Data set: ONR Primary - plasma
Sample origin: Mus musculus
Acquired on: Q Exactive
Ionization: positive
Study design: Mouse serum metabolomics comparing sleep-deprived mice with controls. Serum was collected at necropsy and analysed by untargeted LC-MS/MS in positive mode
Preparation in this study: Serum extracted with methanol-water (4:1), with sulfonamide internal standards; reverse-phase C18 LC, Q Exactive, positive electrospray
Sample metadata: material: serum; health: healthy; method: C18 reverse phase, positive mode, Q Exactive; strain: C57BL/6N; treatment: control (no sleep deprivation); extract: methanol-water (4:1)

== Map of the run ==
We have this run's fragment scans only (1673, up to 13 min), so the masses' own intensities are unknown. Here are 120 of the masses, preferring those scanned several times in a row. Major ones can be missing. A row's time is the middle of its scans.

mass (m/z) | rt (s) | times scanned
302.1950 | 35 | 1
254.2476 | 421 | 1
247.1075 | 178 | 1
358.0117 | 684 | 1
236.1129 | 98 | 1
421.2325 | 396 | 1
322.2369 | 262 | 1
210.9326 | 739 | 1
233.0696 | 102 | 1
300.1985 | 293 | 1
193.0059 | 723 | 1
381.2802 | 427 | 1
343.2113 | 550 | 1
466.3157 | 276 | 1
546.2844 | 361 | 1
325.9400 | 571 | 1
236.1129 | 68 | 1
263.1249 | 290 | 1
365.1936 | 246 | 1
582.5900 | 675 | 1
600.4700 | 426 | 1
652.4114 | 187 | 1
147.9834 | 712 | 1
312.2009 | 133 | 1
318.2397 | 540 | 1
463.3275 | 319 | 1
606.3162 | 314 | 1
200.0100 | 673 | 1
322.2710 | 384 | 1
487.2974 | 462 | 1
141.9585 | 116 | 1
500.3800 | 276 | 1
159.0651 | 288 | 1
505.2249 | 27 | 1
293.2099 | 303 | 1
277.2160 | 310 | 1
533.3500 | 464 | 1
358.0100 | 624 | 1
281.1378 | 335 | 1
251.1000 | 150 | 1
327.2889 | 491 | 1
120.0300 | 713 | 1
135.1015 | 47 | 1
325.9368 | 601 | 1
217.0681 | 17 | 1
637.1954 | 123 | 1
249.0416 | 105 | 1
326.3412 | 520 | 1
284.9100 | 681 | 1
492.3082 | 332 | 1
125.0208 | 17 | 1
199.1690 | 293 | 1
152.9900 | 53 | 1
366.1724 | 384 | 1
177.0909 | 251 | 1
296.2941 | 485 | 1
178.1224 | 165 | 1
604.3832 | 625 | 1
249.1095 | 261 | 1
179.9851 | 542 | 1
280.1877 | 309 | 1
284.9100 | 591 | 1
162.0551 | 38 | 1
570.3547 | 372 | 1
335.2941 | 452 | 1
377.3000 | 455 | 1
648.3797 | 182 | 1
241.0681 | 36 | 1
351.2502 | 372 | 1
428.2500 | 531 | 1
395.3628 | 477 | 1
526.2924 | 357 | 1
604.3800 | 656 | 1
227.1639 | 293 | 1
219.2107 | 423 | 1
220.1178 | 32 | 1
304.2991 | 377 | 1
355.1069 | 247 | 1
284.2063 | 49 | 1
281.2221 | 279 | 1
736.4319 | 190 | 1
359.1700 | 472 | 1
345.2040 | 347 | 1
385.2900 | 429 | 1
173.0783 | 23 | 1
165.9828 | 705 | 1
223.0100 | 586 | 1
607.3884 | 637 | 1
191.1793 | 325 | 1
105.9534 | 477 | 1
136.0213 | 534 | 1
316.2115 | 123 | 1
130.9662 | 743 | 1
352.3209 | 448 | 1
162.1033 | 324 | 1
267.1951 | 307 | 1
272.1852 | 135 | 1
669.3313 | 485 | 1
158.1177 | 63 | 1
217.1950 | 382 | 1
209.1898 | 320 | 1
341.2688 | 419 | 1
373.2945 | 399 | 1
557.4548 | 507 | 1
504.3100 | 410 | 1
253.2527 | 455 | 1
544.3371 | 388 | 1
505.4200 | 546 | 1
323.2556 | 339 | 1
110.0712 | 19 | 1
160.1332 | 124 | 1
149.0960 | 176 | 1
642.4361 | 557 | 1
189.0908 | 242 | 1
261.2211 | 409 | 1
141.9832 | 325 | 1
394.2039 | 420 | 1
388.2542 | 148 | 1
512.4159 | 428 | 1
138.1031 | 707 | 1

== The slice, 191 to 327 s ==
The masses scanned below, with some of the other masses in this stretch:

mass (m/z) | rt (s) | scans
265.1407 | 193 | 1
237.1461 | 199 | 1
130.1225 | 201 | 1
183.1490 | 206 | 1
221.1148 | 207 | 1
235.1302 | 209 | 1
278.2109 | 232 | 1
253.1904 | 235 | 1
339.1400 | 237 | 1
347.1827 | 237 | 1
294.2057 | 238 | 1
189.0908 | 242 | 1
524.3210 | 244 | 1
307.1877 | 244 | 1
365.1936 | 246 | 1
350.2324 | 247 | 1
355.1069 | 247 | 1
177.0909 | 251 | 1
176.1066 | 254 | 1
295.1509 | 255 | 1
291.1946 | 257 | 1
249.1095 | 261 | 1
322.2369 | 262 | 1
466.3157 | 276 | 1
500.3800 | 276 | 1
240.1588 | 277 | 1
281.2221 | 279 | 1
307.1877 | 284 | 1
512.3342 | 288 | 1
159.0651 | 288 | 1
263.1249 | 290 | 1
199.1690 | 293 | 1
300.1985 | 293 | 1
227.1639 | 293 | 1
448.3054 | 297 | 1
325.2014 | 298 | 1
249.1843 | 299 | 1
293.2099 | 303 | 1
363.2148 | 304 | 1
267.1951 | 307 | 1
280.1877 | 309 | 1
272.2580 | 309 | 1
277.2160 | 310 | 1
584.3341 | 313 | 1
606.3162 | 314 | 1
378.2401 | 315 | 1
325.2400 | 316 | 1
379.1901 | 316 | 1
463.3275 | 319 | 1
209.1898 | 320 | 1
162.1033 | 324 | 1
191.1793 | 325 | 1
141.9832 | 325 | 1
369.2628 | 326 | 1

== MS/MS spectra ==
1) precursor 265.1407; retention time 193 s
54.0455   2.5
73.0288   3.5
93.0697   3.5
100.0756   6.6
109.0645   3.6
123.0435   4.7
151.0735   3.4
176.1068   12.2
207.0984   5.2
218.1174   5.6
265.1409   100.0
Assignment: Small ions: 109.0645 C7H9O+, 100.0756 C5H10NO+, 93.0697 C7H9+, 73.0288 C3H5O2+.

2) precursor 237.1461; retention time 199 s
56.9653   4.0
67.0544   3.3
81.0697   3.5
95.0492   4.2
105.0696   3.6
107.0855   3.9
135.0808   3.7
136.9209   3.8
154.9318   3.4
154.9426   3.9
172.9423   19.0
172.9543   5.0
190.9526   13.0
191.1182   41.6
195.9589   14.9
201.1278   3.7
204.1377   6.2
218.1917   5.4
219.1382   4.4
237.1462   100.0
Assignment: Small ions: 81.0697 C6H9+, 67.0544 C5H7+.

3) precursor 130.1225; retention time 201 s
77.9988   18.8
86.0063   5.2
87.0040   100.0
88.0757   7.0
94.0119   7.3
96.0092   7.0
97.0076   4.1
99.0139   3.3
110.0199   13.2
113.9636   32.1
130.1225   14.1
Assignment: Tentative composition C7H16NO+. Some main peaks are unassigned, so the spectrum may be mixed.

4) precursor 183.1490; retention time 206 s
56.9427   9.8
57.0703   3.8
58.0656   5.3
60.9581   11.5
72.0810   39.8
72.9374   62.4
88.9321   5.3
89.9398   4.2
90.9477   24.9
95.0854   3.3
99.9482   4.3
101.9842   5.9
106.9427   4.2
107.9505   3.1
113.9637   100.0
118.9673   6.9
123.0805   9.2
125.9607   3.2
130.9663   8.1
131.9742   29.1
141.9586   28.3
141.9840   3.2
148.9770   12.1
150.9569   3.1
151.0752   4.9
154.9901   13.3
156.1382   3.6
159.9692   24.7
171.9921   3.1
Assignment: Likely inorganic or metal-containing ion.

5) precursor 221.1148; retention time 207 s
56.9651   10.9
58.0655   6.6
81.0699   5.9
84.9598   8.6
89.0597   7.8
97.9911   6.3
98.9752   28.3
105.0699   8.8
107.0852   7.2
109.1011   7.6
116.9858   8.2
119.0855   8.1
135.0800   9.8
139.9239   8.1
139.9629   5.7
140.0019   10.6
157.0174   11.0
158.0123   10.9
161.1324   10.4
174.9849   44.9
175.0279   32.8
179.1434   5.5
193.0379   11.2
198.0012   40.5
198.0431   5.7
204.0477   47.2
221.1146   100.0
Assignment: Small ions: 109.1011 C8H13+, 107.0852 C8H11+, 89.0597 C4H9O2+, 81.0699 C6H9+, 58.0655 C3H8N+. Commonly read as 89.0597 (polyethylene glycol unit), though other structures fit.

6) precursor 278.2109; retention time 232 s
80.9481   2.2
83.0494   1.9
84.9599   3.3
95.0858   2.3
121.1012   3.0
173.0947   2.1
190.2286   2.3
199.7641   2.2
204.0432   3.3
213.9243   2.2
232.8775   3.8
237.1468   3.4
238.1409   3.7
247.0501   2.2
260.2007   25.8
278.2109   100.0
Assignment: Ion C17H28NO2+, likely [M+H]+ of C17H27NO2; structure open.
Annotated peaks: m/z 83.0494 C5H7O+; m/z 95.0858 C7H11+; m/z 121.1012 C9H13+; m/z 260.2007 C17H26NO+ (loss of H2O); m/z 278.2109 C17H28NO2+ (precursor)

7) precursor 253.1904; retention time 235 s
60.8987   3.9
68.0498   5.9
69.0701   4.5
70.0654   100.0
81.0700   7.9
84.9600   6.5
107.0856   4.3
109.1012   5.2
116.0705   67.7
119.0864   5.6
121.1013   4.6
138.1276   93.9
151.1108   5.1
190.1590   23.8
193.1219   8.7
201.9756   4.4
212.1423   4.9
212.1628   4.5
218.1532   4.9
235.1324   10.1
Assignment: Tentative composition C14H25N2O2+.
Annotated peaks: m/z 68.0498 C4H6N+; m/z 69.0701 C5H9+; m/z 70.0654 C4H8N+; m/z 81.0700 C6H9+; m/z 107.0856 C8H11+; m/z 109.1012 C8H13+; m/z 116.0705 C5H10NO2+; m/z 119.0864 C9H11+; m/z 121.1013 C9H13+; m/z 138.1276 C9H16N+; m/z 151.1108 C10H15O+; m/z 190.1590 C13H20N+ (loss of CH5NO2); m/z 193.1219 C12H17O2+ (loss of C2H8N2); m/z 218.1532 C14H20NO+ (loss of H2O + NH3)

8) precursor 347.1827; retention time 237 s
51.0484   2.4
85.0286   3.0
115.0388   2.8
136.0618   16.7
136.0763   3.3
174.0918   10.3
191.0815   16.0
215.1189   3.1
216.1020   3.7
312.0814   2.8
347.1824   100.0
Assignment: Small ions: 136.0618 C5H6N5+, 115.0388 C5H7O3+, 85.0286 C4H5O2+. Commonly read as 136.0618 (protonated adenine), though other structures fit.

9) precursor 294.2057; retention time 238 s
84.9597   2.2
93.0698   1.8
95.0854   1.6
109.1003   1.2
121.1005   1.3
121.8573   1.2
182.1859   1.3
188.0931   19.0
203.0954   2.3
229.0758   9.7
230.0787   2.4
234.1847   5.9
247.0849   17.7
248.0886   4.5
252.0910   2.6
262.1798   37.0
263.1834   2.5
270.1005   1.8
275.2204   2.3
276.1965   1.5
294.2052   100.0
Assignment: Ion C17H28NO3+, likely [M+H]+ of C17H27NO3; structure open.

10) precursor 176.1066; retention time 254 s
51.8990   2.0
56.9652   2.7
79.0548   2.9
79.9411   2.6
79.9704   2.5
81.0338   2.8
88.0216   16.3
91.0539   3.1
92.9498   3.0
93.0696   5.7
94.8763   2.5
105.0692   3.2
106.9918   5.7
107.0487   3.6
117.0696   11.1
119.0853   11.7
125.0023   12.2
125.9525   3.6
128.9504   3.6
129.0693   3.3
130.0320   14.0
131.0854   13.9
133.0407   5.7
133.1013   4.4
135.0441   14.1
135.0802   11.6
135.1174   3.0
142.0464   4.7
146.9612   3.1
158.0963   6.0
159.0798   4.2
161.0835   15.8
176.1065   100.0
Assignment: Tentative composition C11H14NO+.
Annotated peaks: m/z 79.0548 C6H7+ (loss of C5H7NO); m/z 81.0338 C5H5O+ (loss of C6H9N); m/z 91.0539 C7H7+ (loss of C4H7NO); m/z 93.0696 C7H9+ (loss of C4H5NO); m/z 105.0692 C8H9+ (loss of C3H5NO); m/z 107.0487 C7H7O+ (loss of C4H7N); m/z 117.0696 C9H9+ (loss of C2H5NO); m/z 119.0853 C9H11+ (loss of C2H3NO); m/z 129.0693 C10H9+ (loss of CH5NO); m/z 131.0854 C10H11+ (loss of CH3NO); m/z 133.1013 C10H13+ (loss of HNCO); m/z 135.0802 C9H11O+ (loss of C2H3N); m/z 158.0963 C11H12N+ (loss of H2O); m/z 159.0798 C11H11O+ (loss of NH3); m/z 161.0835 C10H11NO+•; m/z 176.1065 C11H14NO+ (precursor)

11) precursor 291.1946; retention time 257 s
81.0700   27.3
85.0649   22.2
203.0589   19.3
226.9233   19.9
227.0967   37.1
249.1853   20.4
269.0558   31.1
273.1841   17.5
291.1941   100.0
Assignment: Ion formula C18H27O3+; adduct and structure open. This scan alone may not settle the call.

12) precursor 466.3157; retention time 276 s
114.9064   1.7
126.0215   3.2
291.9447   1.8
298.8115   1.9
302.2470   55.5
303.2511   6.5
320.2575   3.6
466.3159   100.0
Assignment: Tentative composition C26H44NO6+. This scan alone may not settle the call.
Annotated peaks: m/z 302.2470 C20H32NO+; m/z 320.2575 C20H34NO2+; m/z 466.3159 C26H44NO6+ (precursor)

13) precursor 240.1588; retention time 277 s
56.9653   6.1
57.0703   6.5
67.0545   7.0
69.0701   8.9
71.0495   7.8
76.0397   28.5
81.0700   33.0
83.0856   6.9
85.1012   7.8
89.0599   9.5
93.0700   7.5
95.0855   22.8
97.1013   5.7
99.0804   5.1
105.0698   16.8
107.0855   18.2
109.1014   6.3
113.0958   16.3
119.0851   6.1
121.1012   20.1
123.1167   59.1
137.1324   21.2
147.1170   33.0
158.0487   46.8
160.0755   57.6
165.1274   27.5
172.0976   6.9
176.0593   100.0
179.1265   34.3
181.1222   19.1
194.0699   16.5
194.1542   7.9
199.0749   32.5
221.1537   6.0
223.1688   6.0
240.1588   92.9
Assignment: Ion formula C13H22NO3+; adduct and structure open. Likely class: Carboxylic acids and derivatives. This scan alone may not settle the call.
Structure candidates for C13H21NO3 [M+H]+, most likely first: CC(C)=CCCC(C)=CCC(=O)NCC(=O)O (in silico), p=0.09; C=C(C)C(CC=C(C)C)CC(=O)NCC(=O)O (in silico), p=0.04; none of these, p=0.87
Annotated peaks: m/z 57.0703 C4H9+; m/z 67.0545 C5H7+; m/z 69.0701 C5H9+; m/z 71.0495 C4H7O+; m/z 76.0397 C2H6NO2+; m/z 81.0700 C6H9+; m/z 83.0856 C6H11+; m/z 85.1012 C6H13+; m/z 93.0700 C7H9+; m/z 95.0855 C7H11+; m/z 97.1013 C7H13+; m/z 99.0804 C6H11O+; m/z 105.0698 C8H9+; m/z 107.0855 C8H11+; m/z 109.1014 C8H13+; m/z 113.0958 C7H13O+; m/z 119.0851 C9H11+; m/z 121.1012 C9H13+; m/z 123.1167 C9H15+; m/z 137.1324 C10H17+; m/z 147.1170 C11H15+ (loss of C2H7NO3); m/z 160.0755 C10H10NO+; m/z 165.1274 C11H17O+ (loss of C2H5NO2); m/z 172.0976 C8H14NO3+ (loss of C5H8); m/z 181.1222 C11H17O2+ (loss of C2H5NO); m/z 194.1542 C12H20NO+ (loss of CH2O2); m/z 240.1588 C13H22NO3+ (precursor)

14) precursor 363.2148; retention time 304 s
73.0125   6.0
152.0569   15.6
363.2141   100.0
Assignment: Tentative composition C19H32NaO5+. This ion alone may not settle the call.

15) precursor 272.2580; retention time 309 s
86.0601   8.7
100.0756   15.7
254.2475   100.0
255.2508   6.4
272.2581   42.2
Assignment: Ion C16H34NO2+, likely [M+H]+ of C16H33NO2; structure open.
Structure candidates for C16H33NO2 [M+H]+, most likely first: CCCCCCCCCCCCN1CCOC(O)C1 (in silico), p=0.11; none of these, p=0.89
Annotated peaks: m/z 86.0601 C4H8NO+; m/z 100.0756 C5H10NO+; m/z 254.2475 C16H32NO+ (loss of H2O); m/z 272.2581 C16H34NO2+ (precursor)

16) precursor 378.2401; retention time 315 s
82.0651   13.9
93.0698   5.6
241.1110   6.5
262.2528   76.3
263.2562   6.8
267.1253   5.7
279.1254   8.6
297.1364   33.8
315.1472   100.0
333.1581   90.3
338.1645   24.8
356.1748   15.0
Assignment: Tentative composition C18H37NO5P+. Some main peaks are unassigned, so the spectrum may be mixed.

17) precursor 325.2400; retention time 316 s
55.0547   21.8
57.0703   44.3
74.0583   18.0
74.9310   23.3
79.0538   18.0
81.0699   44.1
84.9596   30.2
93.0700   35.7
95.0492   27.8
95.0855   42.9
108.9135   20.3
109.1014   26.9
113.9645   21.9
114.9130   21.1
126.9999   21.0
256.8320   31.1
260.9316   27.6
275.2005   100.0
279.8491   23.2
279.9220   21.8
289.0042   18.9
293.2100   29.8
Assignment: Small ions: 109.1014 C8H13+, 95.0855 C7H11+, 95.0492 C6H7O+, 93.0700 C7H9+, 81.0699 C6H9+, 79.0538 C6H7+, 57.0703 C4H9+, 55.0547 C4H7+.

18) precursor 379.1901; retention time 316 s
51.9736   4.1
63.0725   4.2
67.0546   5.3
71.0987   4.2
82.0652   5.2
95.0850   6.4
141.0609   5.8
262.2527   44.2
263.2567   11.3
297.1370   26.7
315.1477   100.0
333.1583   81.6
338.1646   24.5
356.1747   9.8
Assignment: Small ions: 95.0850 C7H11+, 82.0652 C5H8N+, 67.0546 C5H7+.

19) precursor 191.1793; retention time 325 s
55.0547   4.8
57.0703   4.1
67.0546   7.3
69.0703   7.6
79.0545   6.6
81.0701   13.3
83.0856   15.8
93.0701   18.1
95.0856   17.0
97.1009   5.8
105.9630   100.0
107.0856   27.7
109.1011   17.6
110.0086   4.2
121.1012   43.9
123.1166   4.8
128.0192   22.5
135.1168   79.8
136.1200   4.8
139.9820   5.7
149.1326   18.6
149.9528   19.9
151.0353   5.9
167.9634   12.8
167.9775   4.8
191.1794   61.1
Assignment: Ion formula C14H23+; adduct and structure open.
Annotated peaks: m/z 55.0547 C4H7+; m/z 57.0703 C4H9+; m/z 67.0546 C5H7+; m/z 69.0703 C5H9+; m/z 79.0545 C6H7+; m/z 81.0701 C6H9+; m/z 83.0856 C6H11+; m/z 93.0701 C7H9+ (loss of C7H14); m/z 95.0856 C7H11+ (loss of C7H12); m/z 97.1009 C7H13+ (loss of C7H10); m/z 107.0856 C8H11+ (loss of C6H12); m/z 109.1011 C8H13+ (loss of C6H10); m/z 121.1012 C9H13+ (loss of C5H10); m/z 123.1166 C9H15+ (loss of C5H8); m/z 135.1168 C10H15+ (loss of C4H8); m/z 149.1326 C11H17+ (loss of C3H6); m/z 191.1794 C14H23+ (precursor)

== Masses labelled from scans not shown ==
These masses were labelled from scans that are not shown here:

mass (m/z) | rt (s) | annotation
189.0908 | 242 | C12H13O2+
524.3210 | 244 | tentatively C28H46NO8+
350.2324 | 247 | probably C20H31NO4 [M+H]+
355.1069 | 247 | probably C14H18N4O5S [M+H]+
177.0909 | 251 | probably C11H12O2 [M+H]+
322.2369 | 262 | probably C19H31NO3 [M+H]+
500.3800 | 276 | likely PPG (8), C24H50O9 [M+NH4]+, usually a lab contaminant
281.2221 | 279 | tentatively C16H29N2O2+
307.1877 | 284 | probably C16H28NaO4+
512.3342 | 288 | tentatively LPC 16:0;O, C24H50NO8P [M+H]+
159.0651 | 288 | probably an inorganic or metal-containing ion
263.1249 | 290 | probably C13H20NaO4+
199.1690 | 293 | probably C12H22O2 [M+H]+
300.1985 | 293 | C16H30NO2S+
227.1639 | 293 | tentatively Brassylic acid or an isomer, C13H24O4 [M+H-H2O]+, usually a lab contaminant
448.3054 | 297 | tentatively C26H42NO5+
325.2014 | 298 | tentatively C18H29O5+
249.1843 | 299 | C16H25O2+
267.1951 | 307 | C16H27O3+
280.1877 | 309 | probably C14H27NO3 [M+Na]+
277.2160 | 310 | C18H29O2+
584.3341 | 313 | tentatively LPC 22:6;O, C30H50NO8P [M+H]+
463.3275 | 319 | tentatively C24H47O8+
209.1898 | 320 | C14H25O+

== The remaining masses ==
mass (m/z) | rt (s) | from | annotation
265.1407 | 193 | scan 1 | not assigned
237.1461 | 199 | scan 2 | not assigned
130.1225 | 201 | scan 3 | tentatively C7H16NO+ (the spectrum may be mixed)
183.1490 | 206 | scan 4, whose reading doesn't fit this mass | not assigned
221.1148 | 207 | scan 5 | not assigned
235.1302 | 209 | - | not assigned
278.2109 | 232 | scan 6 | probably C17H27NO2 [M+H]+
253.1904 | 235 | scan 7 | tentatively C14H25N2O2+
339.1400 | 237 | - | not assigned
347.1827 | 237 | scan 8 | not assigned
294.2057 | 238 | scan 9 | probably C17H27NO3 [M+H]+
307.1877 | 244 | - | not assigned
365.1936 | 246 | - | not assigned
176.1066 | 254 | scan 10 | tentatively C11H14NO+
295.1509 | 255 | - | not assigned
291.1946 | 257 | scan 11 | probably C18H27O3+
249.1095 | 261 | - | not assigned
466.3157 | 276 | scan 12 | tentatively C26H44NO6+
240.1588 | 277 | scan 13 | probably C13H22NO3+
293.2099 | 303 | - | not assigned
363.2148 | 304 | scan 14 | tentatively C19H32NaO5+
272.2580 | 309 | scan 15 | probably C16H33NO2 [M+H]+
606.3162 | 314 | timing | probably [M+Na]+ of the molecule that gives 584.3341 (tentatively LPC 22:6;O)
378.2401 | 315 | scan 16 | tentatively C18H37NO5P+ (the spectrum may be mixed)
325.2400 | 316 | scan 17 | not assigned
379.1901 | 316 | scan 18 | not assigned
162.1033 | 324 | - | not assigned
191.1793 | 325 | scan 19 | C14H23+
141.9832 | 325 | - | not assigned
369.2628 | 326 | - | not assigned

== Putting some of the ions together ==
- At 313 s, 2 masses probably come from one molecule, tentatively LPC 22:6;O (C30H50NO8P): 584.3341 [M+H]+ and 606.3162 [M+Na]+.